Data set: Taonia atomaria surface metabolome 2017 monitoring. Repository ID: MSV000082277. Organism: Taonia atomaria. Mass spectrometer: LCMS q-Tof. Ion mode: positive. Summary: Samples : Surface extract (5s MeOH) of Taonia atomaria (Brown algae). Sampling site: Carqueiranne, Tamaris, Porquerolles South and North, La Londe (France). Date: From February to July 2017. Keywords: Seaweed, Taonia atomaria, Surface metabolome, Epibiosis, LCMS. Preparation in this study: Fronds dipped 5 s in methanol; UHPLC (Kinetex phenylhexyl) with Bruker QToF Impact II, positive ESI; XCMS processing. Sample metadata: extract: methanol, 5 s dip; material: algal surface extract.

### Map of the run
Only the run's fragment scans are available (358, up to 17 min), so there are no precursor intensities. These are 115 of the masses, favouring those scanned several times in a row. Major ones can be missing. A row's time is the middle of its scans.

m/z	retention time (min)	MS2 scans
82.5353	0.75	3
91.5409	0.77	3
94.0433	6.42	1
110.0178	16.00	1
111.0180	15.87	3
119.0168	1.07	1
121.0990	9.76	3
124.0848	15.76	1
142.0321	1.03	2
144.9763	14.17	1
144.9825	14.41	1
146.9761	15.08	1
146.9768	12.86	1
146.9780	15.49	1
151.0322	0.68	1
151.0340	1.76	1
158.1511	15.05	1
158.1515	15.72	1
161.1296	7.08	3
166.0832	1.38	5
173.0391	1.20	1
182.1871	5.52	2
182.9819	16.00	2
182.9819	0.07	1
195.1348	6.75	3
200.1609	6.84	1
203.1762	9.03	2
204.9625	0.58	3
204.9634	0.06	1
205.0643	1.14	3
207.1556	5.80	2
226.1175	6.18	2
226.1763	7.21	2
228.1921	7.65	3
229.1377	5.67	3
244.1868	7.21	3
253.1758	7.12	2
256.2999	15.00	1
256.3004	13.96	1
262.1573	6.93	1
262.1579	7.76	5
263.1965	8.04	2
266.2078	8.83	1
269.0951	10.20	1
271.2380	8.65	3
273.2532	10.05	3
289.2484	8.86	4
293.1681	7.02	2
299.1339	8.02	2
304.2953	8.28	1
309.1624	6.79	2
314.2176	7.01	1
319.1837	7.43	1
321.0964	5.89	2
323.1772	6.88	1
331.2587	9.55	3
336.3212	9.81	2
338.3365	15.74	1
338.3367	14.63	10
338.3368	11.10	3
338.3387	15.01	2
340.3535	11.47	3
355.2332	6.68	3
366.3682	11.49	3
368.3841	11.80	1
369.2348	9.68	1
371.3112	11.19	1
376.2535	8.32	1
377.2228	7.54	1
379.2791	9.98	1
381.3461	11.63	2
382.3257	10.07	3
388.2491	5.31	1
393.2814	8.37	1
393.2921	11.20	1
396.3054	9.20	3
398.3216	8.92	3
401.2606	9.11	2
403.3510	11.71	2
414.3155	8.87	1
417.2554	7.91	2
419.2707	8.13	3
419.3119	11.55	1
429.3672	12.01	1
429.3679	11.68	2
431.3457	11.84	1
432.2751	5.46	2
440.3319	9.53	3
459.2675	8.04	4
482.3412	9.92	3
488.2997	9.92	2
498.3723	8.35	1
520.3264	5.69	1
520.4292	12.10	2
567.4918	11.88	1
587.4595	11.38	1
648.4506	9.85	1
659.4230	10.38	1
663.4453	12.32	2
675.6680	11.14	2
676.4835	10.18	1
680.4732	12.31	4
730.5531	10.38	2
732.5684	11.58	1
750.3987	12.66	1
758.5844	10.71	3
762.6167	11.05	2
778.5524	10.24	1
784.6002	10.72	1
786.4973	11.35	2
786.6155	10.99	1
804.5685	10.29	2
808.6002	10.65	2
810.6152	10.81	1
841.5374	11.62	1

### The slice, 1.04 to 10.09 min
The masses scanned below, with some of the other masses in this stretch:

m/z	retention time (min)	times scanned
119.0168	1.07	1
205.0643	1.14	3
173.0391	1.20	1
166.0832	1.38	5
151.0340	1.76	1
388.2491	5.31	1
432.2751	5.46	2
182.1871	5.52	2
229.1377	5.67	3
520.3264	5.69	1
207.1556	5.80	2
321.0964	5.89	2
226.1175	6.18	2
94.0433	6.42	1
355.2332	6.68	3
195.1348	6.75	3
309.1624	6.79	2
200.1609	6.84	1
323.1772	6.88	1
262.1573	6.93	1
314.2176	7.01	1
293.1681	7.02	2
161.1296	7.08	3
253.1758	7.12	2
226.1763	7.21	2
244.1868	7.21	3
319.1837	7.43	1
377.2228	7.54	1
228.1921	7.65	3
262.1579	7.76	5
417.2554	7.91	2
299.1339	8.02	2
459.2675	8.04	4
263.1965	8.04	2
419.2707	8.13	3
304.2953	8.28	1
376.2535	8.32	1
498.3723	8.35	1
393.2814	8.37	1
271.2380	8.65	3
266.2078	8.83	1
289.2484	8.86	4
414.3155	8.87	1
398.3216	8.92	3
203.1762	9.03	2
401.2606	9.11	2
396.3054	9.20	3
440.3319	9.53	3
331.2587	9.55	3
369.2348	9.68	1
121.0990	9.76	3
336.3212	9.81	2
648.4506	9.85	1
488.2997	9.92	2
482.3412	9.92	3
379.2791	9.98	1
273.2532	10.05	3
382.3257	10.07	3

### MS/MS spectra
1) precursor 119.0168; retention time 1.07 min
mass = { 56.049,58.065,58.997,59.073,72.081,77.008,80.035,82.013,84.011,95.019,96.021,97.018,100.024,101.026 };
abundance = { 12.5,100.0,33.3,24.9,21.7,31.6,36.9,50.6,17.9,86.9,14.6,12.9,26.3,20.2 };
Precursor loses C2H2O to 77.008, C2H4O2 to 58.997.

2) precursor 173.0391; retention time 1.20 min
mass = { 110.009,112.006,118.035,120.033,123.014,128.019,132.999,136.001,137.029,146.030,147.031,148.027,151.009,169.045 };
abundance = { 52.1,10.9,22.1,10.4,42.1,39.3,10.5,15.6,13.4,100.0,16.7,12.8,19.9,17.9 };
Precursor loses HCN to 146.030, CH3NO to 128.019.

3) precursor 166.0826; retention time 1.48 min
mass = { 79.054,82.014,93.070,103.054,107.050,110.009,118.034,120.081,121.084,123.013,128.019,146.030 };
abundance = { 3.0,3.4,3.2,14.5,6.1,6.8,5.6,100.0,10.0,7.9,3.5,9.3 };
Ion C9H12NO2+, likely [M+H]+ of C9H11NO2; structure open. Confidence 0.90.
Peak formulas, by exact mass:
- 103.054 = C8H7+ (loss of CH5NO2)
- 107.050 = C7H7O+ (loss of C2H5NO)
- 120.081 = C8H10N+ (loss of CH2O2)

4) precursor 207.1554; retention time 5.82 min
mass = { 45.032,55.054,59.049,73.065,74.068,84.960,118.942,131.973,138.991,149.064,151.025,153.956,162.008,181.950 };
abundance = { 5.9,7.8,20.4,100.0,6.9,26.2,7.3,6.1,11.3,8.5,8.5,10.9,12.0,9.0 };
Not annotated.

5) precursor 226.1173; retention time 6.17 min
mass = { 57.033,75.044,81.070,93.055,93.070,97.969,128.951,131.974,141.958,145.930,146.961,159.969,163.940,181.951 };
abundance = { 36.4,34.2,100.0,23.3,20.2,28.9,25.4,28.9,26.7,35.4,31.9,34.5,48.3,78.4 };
Fragments with one fitting formula: 93.070 C7H9+, 93.055 C3H9O3+, 81.070 C6H9+, 75.044 C3H7O2+, 57.033 C3H5O+.

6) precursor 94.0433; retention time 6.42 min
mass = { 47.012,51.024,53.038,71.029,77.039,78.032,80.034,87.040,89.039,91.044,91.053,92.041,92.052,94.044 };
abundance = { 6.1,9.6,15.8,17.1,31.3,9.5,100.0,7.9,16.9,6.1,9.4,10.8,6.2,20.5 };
Fragments with one fitting formula: 77.039 C6H5+, 51.024 C4H3+.

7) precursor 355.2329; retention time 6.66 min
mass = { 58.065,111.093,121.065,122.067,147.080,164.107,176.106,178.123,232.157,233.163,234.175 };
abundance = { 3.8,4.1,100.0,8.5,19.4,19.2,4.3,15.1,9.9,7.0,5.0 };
Ion C22H31N2O2+, likely [M+H]+ of C22H30N2O2; structure open. Confidence 0.93.
Peak formulas, by exact mass:
- 121.065 = C8H9O+
- 147.080 = C10H11O+
- 164.107 = C10H14NO+
- 178.123 = C11H16NO+
- 233.163 = C14H21N2O+

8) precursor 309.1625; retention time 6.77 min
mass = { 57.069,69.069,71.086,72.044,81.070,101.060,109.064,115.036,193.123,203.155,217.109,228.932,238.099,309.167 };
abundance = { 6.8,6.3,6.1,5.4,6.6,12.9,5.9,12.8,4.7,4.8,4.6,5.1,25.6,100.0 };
Fragments with one fitting formula: 101.060 C5H9O2+, 81.070 C6H9+, 72.044 C3H6NO+, 71.086 C5H11+, 69.069 C5H9+, 57.069 C4H9+.

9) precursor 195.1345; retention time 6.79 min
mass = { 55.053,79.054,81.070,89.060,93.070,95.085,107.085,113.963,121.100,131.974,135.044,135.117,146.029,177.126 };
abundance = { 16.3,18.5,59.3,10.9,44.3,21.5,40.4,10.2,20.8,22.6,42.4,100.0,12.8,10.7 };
Precursor loses H2O to 177.126. Fragments with one fitting formula: 89.060 C4H9O2+.

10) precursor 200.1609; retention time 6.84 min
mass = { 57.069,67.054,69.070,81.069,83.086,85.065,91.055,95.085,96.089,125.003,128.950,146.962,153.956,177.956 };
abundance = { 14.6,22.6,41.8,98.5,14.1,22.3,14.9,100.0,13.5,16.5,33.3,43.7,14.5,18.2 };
No confident match or formula.

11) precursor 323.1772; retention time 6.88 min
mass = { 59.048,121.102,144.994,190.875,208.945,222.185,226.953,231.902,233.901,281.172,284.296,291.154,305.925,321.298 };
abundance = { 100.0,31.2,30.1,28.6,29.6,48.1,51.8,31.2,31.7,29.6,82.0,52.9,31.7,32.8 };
Precursor loses CH4O to 291.154. Fragments with one fitting formula: 59.048 C3H7O+.

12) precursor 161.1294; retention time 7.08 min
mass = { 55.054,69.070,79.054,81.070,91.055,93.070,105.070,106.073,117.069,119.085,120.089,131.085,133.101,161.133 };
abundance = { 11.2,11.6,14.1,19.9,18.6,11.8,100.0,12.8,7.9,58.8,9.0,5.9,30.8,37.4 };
Composition C12H17+; not identified further. Confidence 0.92.
Peak formulas, by exact mass:
- 55.054 = C4H7+
- 69.070 = C5H9+ (loss of C7H8)
- 79.054 = C6H7+ (loss of C6H10)
- 81.070 = C6H9+ (loss of C6H8)
- 93.070 = C7H9+ (loss of C5H8)
- 105.070 = C8H9+ (loss of C4H8)
- 117.069 = C9H9+ (loss of C3H8)
- 119.085 = C9H11+ (loss of C3H6)
- 131.085 = C10H11+ (loss of C2H6)
- 133.101 = C10H13+ (loss of C2H4)
- 161.133 = C12H17+ (precursor)

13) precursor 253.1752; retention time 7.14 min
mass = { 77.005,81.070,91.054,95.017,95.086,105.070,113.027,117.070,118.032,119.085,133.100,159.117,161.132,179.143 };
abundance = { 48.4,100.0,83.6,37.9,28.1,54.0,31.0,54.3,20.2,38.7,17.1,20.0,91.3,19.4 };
Ion formula probably C15H25O3+. Confidence 0.80.
Peak formulas, by exact mass:
- 81.070 = C6H9+
- 91.054 = C7H7+
- 95.086 = C7H11+
- 105.070 = C8H9+
- 117.070 = C9H9+
- 119.085 = C9H11+
- 159.117 = C12H15+
- 161.132 = C12H17+ (loss of C3H8O3)
- 179.143 = C12H19O+ (loss of C3H6O2)

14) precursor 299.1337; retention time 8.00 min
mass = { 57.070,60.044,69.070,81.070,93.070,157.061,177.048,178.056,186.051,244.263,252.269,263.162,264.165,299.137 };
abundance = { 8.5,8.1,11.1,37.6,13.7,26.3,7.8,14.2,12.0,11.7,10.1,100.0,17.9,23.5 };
Fragments with one fitting formula: 93.070 C7H9+, 81.070 C6H9+, 69.070 C5H9+, 60.044 C2H6NO+, 57.070 C4H9+.

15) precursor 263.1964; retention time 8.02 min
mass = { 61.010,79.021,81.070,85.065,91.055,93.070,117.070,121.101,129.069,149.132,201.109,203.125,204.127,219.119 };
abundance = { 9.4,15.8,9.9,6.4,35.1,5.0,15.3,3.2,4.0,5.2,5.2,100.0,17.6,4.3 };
Fragments with one fitting formula: 85.065 C5H9O+, 81.070 C6H9+.

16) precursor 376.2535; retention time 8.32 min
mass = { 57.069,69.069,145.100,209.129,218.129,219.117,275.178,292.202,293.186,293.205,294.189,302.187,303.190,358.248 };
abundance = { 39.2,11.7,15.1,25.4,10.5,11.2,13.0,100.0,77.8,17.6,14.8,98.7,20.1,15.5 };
[M+H]+ of C21H33N3O3, probably CC(C)(C)C(=O)Nc1cc(NC(=O)C(C)(C)C)cc(NC(=O)C(C)(C)C)c1. Confidence 0.73.
Chance of each structure for C21H33N3O3 [M+H]+:
- 0.73 CC(C)(C)C(=O)Nc1cc(NC(=O)C(C)(C)C)cc(NC(=O)C(C)(C)C)c1
- 0.27 something else
Peak formulas, by exact mass:
- 57.069 = C4H9+ (*C(C)(C)C)
- 69.069 = C5H9+
- 145.100 = C11H13+
- 209.129 = C11H17N2O2+
- 218.129 = C12H16N3O+
- 292.202 = C16H26N3O2+ (*Nc1cc(NC(=O)C(C)(C)C)cc(NC(=O)C(C)(C)C)c1)
- 293.186 = C16H25N2O3+ (loss of C5H9N)
- 302.187 = C17H24N3O2+ (loss of C4H10O)
- 358.248 = C21H32N3O2+ (loss of H2O)

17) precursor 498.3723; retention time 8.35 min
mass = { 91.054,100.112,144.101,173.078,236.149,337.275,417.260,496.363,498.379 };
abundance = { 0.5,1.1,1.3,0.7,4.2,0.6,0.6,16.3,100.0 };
lyso-DGTS or lyso-DGTA betaine lipid; LDGTS 18:2; C28H51NO6; [M+H]+. The chain is known only by its carbons and double bonds.
Peak formulas, by exact mass:
- 100.112 = C6H14N+
- 144.101 = C7H14NO2+
- 236.149 = C10H22NO5+
- 498.379 = C28H52NO6+ (precursor)

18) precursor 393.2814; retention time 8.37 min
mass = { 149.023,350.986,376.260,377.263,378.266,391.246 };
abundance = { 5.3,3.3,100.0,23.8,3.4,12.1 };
Comes out with scan 16, and the two masses fit one molecule, C21H33N3O3, as [M+H]+ there and [M+NH4]+ here. The ion is then C21H37N4O3+.
Chance of each structure for C21H33N3O3 [M+NH4]+:
- 0.25 CC(C)(C)C(=O)Nc1cc(NC(=O)C(C)(C)C)cc(NC(=O)C(C)(C)C)c1
- 0.75 something else
Peak formulas, by exact mass:
- 149.023 = C8H5O3+
- 376.260 = C21H34N3O3+ (loss of NH3)

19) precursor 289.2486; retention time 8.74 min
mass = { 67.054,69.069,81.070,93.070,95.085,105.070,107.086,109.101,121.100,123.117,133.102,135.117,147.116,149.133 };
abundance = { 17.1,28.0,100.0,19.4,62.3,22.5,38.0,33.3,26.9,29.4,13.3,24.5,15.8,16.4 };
Composition C20H33O+; not identified further. Confidence 1.00.
Peak formulas, by exact mass:
- 67.054 = C5H7+
- 69.069 = C5H9+
- 81.070 = C6H9+
- 93.070 = C7H9+
- 95.085 = C7H11+
- 105.070 = C8H9+
- 107.086 = C8H11+
- 109.101 = C8H13+
- 121.100 = C9H13+
- 123.117 = C9H15+
- 135.117 = C10H15+
- 147.116 = C11H15+
- 149.133 = C11H17+

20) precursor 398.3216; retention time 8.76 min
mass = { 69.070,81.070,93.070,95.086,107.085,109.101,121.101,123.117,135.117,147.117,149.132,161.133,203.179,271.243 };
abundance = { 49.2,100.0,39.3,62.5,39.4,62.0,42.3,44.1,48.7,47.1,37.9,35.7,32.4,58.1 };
Formula C23H40O4 ([M+NH4]+), rings plus double bonds: 4. No structure assigned.
Peak formulas, by exact mass:
- 69.070 = C5H9+
- 81.070 = C6H9+
- 93.070 = C7H9+
- 95.086 = C7H11+
- 107.085 = C8H11+
- 109.101 = C8H13+
- 121.101 = C9H13+
- 123.117 = C9H15+
- 135.117 = C10H15+
- 147.117 = C11H15+
- 149.132 = C11H17+
- 161.133 = C12H17+
- 203.179 = C15H23+
- 271.243 = C20H31+

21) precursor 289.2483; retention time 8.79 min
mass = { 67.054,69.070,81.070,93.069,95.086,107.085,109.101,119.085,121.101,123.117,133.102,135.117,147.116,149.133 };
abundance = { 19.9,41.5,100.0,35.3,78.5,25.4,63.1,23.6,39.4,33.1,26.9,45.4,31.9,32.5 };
Composition C20H33O+; not identified further. Confidence 1.00.
Peak formulas, by exact mass:
- 67.054 = C5H7+
- 69.070 = C5H9+
- 81.070 = C6H9+
- 93.069 = C7H9+
- 95.086 = C7H11+
- 107.085 = C8H11+
- 109.101 = C8H13+
- 119.085 = C9H11+
- 121.101 = C9H13+
- 123.117 = C9H15+
- 133.102 = C10H13+
- 135.117 = C10H15+
- 147.116 = C11H15+
- 149.133 = C11H17+

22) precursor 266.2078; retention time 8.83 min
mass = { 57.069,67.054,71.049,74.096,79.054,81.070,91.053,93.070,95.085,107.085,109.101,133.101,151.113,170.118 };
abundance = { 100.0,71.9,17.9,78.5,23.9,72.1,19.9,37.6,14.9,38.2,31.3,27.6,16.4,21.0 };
Fragments with one fitting formula: 74.096 C4H12N+, 57.069 C4H9+.

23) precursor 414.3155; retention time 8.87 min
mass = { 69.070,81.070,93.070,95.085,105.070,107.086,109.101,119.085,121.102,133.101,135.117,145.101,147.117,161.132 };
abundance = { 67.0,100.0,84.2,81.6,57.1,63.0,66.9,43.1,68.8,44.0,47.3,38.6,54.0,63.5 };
Ion C23H44NO5+, likely [M+NH4]+ of C23H40O5; structure open. Confidence 0.96.
Peak formulas, by exact mass:
- 69.070 = C5H9+
- 81.070 = C6H9+
- 93.070 = C7H9+
- 95.085 = C7H11+
- 105.070 = C8H9+
- 107.086 = C8H11+
- 109.101 = C8H13+
- 119.085 = C9H11+
- 121.102 = C9H13+
- 133.101 = C10H13+
- 135.117 = C10H15+
- 145.101 = C11H13+
- 147.117 = C11H15+
- 161.132 = C12H17+

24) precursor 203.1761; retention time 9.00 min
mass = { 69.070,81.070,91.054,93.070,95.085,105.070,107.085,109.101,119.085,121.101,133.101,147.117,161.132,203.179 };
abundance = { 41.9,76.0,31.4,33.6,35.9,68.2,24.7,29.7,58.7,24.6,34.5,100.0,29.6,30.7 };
Composition C15H23+; not identified further. Confidence 1.00.
Peak formulas, by exact mass:
- 69.070 = C5H9+
- 81.070 = C6H9+
- 91.054 = C7H7+
- 93.070 = C7H9+
- 95.085 = C7H11+
- 105.070 = C8H9+ (loss of C7H14)
- 107.085 = C8H11+ (loss of C7H12)
- 109.101 = C8H13+ (loss of C7H10)
- 119.085 = C9H11+ (loss of C6H12)
- 121.101 = C9H13+ (loss of C6H10)
- 133.101 = C10H13+ (loss of C5H10)
- 147.117 = C11H15+ (loss of C4H8)
- 161.132 = C12H17+ (loss of C3H6)
- 203.179 = C15H23+ (precursor)

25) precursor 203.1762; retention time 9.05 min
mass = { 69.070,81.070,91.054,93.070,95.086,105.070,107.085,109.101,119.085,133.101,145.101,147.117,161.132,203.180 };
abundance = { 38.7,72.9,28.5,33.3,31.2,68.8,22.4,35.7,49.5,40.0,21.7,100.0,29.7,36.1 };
Composition C15H23+; not identified further. Confidence 0.92.
Peak formulas, by exact mass:
- 69.070 = C5H9+
- 81.070 = C6H9+
- 91.054 = C7H7+
- 93.070 = C7H9+
- 95.086 = C7H11+
- 105.070 = C8H9+ (loss of C7H14)
- 107.085 = C8H11+ (loss of C7H12)
- 109.101 = C8H13+ (loss of C7H10)
- 119.085 = C9H11+ (loss of C6H12)
- 133.101 = C10H13+ (loss of C5H10)
- 145.101 = C11H13+ (loss of C4H10)
- 147.117 = C11H15+ (loss of C4H8)
- 161.132 = C12H17+ (loss of C3H6)
- 203.180 = C15H23+ (precursor)

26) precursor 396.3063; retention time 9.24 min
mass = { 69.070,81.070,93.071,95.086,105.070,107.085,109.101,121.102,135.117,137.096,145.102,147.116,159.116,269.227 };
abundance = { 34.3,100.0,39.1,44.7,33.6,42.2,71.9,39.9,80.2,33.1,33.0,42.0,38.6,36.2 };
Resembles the [M+NH4]+ spectrum of MG 20:3 (m/z 398.3265); the precursor differs by -H2. Ion C23H42NO4+, neutral C23H38O4. Treat the relationship as a lead only.
Peak formulas, by exact mass:
- 81.070 = C6H9+
- 93.071 = C7H9+
- 95.086 = C7H11+
- 105.070 = C8H9+
- 107.085 = C8H11+
- 109.101 = C8H13+
- 121.102 = C9H13+
- 135.117 = C10H15+
- 137.096 = C9H13O+
- 145.102 = C11H13+
- 147.116 = C11H15+
- 159.116 = C12H15+
- 269.227 = C20H29+

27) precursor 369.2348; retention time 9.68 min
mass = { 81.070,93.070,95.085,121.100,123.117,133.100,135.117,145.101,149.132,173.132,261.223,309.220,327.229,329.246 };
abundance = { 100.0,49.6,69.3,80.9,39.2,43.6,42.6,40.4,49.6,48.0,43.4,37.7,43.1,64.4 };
Ion formula probably C22H34NaO3+. The call may need more than this one scan. Confidence 0.53.
Peak formulas, by exact mass:
- 81.070 = C6H9+
- 93.070 = C7H9+
- 95.085 = C7H11+
- 121.100 = C9H13+
- 123.117 = C9H15+
- 133.100 = C10H13+
- 135.117 = C10H15+
- 145.101 = C11H13+
- 149.132 = C11H17+
- 173.132 = C13H17+
- 309.220 = C20H30NaO+ (loss of C2H4O2)
- 327.229 = C20H32NaO2+ (loss of C2H2O)

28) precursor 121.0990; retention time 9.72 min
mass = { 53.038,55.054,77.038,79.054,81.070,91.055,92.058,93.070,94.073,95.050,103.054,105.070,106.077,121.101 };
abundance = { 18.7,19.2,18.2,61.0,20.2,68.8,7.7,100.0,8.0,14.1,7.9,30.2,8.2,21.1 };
Composition C9H13+; not identified further. Confidence 0.92.
Peak formulas, by exact mass:
- 53.038 = C4H5+ (loss of C5H8)
- 55.054 = C4H7+ (loss of C5H6)
- 77.038 = C6H5+ (loss of C3H8)
- 79.054 = C6H7+ (loss of C3H6)
- 81.070 = C6H9+ (loss of C3H4)
- 91.055 = C7H7+ (loss of C2H6)
- 93.070 = C7H9+ (loss of C2H4)
- 105.070 = C8H9+ (loss of CH4)
- 121.101 = C9H13+ (precursor)

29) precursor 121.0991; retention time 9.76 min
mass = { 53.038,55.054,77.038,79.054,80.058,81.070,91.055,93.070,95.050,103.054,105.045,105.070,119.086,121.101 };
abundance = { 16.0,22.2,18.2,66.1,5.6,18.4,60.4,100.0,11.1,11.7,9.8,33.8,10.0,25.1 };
Composition C9H13+; not identified further. Confidence 0.92.
Peak formulas, by exact mass:
- 53.038 = C4H5+ (loss of C5H8)
- 55.054 = C4H7+ (loss of C5H6)
- 77.038 = C6H5+ (loss of C3H8)
- 79.054 = C6H7+ (loss of C3H6)
- 81.070 = C6H9+ (loss of C3H4)
- 91.055 = C7H7+ (loss of C2H6)
- 93.070 = C7H9+ (loss of C2H4)
- 105.070 = C8H9+ (loss of CH4)
- 121.101 = C9H13+ (precursor)

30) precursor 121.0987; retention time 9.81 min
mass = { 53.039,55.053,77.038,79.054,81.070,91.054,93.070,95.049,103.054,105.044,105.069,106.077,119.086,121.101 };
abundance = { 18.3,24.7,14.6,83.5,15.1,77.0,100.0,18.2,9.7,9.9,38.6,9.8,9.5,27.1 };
Composition C9H13+; not identified further. Confidence 0.92.
Peak formulas, by exact mass:
- 53.039 = C4H5+ (loss of C5H8)
- 55.053 = C4H7+ (loss of C5H6)
- 77.038 = C6H5+ (loss of C3H8)
- 79.054 = C6H7+ (loss of C3H6)
- 81.070 = C6H9+ (loss of C3H4)
- 91.054 = C7H7+ (loss of C2H6)
- 93.070 = C7H9+ (loss of C2H4)
- 105.069 = C8H9+ (loss of CH4)
- 121.101 = C9H13+ (precursor)

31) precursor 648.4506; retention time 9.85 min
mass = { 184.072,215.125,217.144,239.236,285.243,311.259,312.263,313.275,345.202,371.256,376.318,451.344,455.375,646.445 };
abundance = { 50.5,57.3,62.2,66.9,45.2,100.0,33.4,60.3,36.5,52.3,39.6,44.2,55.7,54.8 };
Unassigned.

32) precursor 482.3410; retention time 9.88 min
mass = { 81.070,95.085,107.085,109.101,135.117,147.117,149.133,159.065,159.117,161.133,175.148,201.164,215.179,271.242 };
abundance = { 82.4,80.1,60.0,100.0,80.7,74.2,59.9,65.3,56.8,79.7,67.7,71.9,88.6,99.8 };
Ion C27H48NO6+, likely [M+NH4]+ of C27H44O6; structure open. Confidence 0.95.
Peak formulas, by exact mass:
- 81.070 = C6H9+
- 95.085 = C7H11+
- 107.085 = C8H11+
- 109.101 = C8H13+
- 135.117 = C10H15+
- 147.117 = C11H15+
- 149.133 = C11H17+
- 159.065 = C7H11O4+
- 159.117 = C12H15+
- 161.133 = C12H17+
- 175.148 = C13H19+
- 201.164 = C15H21+
- 215.179 = C16H23+
- 271.242 = C20H31+

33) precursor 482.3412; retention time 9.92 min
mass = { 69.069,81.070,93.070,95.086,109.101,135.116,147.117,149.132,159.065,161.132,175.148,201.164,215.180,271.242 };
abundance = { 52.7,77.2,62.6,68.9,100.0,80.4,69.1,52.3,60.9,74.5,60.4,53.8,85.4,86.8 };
Ion C27H48NO6+, likely [M+NH4]+ of C27H44O6; structure open. Confidence 0.95.
Peak formulas, by exact mass:
- 69.069 = C5H9+
- 81.070 = C6H9+
- 93.070 = C7H9+
- 95.086 = C7H11+
- 109.101 = C8H13+
- 135.116 = C10H15+
- 147.117 = C11H15+
- 149.132 = C11H17+
- 159.065 = C7H11O4+
- 161.132 = C12H17+
- 175.148 = C13H19+
- 201.164 = C15H21+
- 215.180 = C16H23+
- 271.242 = C20H31+

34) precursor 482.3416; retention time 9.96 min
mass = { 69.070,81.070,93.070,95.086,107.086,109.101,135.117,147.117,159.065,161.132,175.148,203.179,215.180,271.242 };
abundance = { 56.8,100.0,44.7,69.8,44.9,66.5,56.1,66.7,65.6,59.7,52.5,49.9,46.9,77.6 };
Ion C27H48NO6+, likely [M+NH4]+ of C27H44O6; structure open. Confidence 0.95.
Peak formulas, by exact mass:
- 69.070 = C5H9+
- 81.070 = C6H9+
- 93.070 = C7H9+
- 95.086 = C7H11+
- 107.086 = C8H11+
- 109.101 = C8H13+
- 135.117 = C10H15+
- 147.117 = C11H15+
- 159.065 = C7H11O4+
- 161.132 = C12H17+
- 175.148 = C13H19+
- 203.179 = C15H23+
- 215.180 = C16H23+
- 271.242 = C20H31+

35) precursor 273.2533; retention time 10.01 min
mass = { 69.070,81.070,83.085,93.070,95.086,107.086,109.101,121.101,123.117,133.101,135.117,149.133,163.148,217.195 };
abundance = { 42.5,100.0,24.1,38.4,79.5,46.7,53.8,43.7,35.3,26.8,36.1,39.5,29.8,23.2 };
Composition C20H33+; not identified further. Confidence 1.00.
Peak formulas, by exact mass:
- 69.070 = C5H9+
- 81.070 = C6H9+
- 83.085 = C6H11+
- 93.070 = C7H9+
- 95.086 = C7H11+
- 107.086 = C8H11+
- 109.101 = C8H13+
- 121.101 = C9H13+
- 123.117 = C9H15+
- 133.101 = C10H13+
- 135.117 = C10H15+
- 149.133 = C11H17+
- 163.148 = C12H19+
- 217.195 = C16H25+ (loss of C4H8)

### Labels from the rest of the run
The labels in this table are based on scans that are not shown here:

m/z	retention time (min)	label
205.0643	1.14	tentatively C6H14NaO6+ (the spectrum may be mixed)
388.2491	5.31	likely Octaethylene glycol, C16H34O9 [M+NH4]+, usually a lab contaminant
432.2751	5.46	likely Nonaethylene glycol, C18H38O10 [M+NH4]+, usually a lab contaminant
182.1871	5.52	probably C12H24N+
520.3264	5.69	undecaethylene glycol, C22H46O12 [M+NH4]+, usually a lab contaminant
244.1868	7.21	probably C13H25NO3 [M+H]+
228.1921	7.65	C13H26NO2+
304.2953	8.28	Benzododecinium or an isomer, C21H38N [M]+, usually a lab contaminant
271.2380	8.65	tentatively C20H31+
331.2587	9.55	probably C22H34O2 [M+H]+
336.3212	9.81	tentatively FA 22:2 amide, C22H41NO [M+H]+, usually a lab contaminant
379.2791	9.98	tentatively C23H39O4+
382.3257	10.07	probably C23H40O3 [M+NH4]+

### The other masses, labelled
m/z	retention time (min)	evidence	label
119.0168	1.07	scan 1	unknown
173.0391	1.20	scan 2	unknown
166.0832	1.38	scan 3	probably C9H11NO2 [M+H]+
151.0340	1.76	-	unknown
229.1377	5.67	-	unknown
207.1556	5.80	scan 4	unknown
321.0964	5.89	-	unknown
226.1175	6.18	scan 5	unknown
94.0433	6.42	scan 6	unknown
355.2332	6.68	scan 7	probably C22H30N2O2 [M+H]+
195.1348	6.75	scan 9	unknown
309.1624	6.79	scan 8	unknown
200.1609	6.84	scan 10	unknown
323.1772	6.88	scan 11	unknown
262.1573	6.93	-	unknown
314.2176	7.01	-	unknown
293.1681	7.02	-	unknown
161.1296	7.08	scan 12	C12H17+
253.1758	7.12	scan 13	tentatively C15H25O3+
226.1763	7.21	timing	probably [M+H-H2O]+ of the molecule that gives 244.1868 (C13H25NO3)
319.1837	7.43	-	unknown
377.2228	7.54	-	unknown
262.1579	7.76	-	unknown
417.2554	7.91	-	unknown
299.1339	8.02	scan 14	unknown
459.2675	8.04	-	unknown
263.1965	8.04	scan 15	unknown
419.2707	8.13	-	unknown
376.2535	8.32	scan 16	likely CC(C)(C)C(=O)Nc1cc(NC(=O)C(C)(C)C)cc(NC(=O)C(C)(C)C)c1, C21H33N3O3 [M+H]+, usually a lab contaminant
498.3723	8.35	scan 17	LDGTS 18:2, C28H51NO6 [M+H]+
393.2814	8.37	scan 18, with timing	probably [M+NH4]+ of the molecule that gives 376.2535 (C21H33N3O3), usually a lab contaminant
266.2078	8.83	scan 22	unknown
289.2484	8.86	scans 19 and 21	C20H33O+
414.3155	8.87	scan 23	probably C23H40O5 [M+NH4]+
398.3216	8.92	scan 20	probably C23H40O4 [M+NH4]+
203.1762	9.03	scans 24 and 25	C15H23+
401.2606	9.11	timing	probably [M+Na]+ of the molecule that gives 396.3054 (C23H38O4)
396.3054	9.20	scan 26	probably C23H38O4 [M+NH4]+
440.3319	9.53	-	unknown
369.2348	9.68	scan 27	tentatively C22H34NaO3+
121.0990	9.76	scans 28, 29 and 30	C9H13+
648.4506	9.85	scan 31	unknown
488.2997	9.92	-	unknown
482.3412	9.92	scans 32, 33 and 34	probably C27H44O6 [M+NH4]+
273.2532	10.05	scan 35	C20H33+

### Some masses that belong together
- At 7.21 min, 2 masses probably come from one molecule, C13H25NO3: 244.1868 [M+H]+ and 226.1763 [M+H-H2O]+.
- At 8.32 min, 2 masses probably come from one molecule, likely CC(C)(C)C(=O)Nc1cc(NC(=O)C(C)(C)C)cc(NC(=O)C(C)(C)C)c1 (C21H33N3O3), usually a lab contaminant: 376.2535 [M+H]+ and 393.2814 [M+NH4]+.
- At 9.20 min, 2 masses probably come from one molecule, C23H38O4: 396.3054 [M+NH4]+ and 401.2606 [M+Na]+.